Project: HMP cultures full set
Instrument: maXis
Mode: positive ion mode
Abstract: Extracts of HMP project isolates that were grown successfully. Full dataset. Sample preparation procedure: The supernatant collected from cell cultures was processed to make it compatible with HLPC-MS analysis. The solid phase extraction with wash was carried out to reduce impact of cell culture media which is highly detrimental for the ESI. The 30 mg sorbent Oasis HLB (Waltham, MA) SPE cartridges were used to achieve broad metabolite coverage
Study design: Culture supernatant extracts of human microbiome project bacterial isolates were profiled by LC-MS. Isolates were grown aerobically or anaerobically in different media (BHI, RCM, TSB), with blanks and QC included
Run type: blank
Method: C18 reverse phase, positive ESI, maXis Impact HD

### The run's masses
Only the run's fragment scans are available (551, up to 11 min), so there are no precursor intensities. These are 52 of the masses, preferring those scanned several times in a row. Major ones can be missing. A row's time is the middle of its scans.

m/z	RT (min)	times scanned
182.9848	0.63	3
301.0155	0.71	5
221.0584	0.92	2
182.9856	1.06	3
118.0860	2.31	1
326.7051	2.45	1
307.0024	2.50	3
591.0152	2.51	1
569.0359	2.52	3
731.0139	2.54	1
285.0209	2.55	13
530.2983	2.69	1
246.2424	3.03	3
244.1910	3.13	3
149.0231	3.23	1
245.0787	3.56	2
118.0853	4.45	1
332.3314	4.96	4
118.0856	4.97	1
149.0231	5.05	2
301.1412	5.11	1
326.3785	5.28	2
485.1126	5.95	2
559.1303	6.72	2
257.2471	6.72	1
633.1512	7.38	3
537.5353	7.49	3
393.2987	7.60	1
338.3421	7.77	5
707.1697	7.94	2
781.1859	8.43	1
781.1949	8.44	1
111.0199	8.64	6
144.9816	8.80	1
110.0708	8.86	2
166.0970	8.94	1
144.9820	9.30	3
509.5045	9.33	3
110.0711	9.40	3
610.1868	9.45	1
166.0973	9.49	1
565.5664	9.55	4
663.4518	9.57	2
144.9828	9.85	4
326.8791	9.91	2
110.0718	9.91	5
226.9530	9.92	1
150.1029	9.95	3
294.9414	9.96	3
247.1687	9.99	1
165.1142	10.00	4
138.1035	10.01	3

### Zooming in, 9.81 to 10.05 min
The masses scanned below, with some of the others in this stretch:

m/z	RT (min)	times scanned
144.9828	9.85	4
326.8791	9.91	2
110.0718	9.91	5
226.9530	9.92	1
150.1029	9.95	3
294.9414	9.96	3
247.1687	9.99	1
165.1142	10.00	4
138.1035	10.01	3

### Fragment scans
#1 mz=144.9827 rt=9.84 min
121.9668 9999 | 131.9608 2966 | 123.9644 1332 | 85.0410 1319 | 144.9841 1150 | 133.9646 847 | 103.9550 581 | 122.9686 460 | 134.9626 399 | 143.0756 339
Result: Reads as inorganic or metal-containing ion. Estimated probability 0.80.

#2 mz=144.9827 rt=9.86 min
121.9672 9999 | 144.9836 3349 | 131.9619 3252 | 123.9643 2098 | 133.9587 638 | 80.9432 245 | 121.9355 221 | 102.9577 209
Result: Reads as inorganic or metal-containing ion. Estimated probability 0.80.

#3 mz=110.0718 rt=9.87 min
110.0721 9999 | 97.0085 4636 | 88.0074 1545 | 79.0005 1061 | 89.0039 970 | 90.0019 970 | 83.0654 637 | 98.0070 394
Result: The ion is C5H8N3+. This scan alone may not settle the call.

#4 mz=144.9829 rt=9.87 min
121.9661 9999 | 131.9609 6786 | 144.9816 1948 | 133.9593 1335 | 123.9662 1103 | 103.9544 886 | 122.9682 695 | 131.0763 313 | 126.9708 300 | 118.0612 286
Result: Reads as inorganic or metal-containing ion. Estimated probability 0.80.

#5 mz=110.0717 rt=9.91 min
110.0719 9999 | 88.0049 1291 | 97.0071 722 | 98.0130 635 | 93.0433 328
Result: Ion C5H8N3+, likely [M+H]+ of C5H7N3; structure open.

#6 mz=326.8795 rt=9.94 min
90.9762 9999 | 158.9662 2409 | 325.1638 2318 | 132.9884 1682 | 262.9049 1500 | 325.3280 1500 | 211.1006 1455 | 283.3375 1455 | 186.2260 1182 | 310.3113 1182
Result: Reads as salt cluster ion (C2H4O4Cl2F3Na3K+). This scan alone may not settle the call. Estimated probability 0.89.

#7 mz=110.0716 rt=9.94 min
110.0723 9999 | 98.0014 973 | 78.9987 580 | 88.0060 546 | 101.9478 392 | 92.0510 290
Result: The ion is C5H8N3+. This scan alone may not settle the call.

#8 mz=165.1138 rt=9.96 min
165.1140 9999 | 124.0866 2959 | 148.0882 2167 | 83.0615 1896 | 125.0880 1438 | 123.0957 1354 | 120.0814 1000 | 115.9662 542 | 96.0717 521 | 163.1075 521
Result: Best ion formula, uncertain: C8H13N4+.

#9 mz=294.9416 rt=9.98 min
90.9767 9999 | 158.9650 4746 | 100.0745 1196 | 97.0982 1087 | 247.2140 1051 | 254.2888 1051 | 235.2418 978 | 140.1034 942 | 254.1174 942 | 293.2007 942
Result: Reads as salt cluster ion. This scan alone may not settle the call. Estimated probability 0.76.

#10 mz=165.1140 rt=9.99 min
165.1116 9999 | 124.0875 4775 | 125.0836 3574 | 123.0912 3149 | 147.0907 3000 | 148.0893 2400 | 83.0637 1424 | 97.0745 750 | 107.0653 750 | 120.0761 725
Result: The ion is C8H13N4+. This scan alone may not settle the call.

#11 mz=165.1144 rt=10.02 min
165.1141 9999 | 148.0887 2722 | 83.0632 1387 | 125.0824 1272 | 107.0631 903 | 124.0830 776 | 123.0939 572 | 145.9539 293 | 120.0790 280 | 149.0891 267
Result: Best ion formula, uncertain: C8H13N4+. This scan alone may not settle the call.

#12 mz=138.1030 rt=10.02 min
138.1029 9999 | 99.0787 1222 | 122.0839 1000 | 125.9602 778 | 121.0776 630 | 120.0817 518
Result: Ion C7H12N3+, likely [M+H]+ of C7H11N3; structure open. Estimated probability 0.89.
Assigned peaks:
122.0839 = C7H10N2+•
138.1029 = C7H12N3+ (precursor)

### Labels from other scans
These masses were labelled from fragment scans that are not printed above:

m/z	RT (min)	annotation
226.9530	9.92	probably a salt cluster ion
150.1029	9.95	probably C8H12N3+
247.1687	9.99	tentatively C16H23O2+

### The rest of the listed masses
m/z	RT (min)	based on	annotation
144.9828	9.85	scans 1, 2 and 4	probably an inorganic or metal-containing ion
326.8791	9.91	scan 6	probably a salt cluster ion
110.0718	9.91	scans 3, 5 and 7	probably C5H7N3 [M+H]+
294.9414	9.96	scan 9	probably a salt cluster ion
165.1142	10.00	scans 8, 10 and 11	tentatively C8H13N4+
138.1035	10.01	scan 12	probably C7H11N3 [M+H]+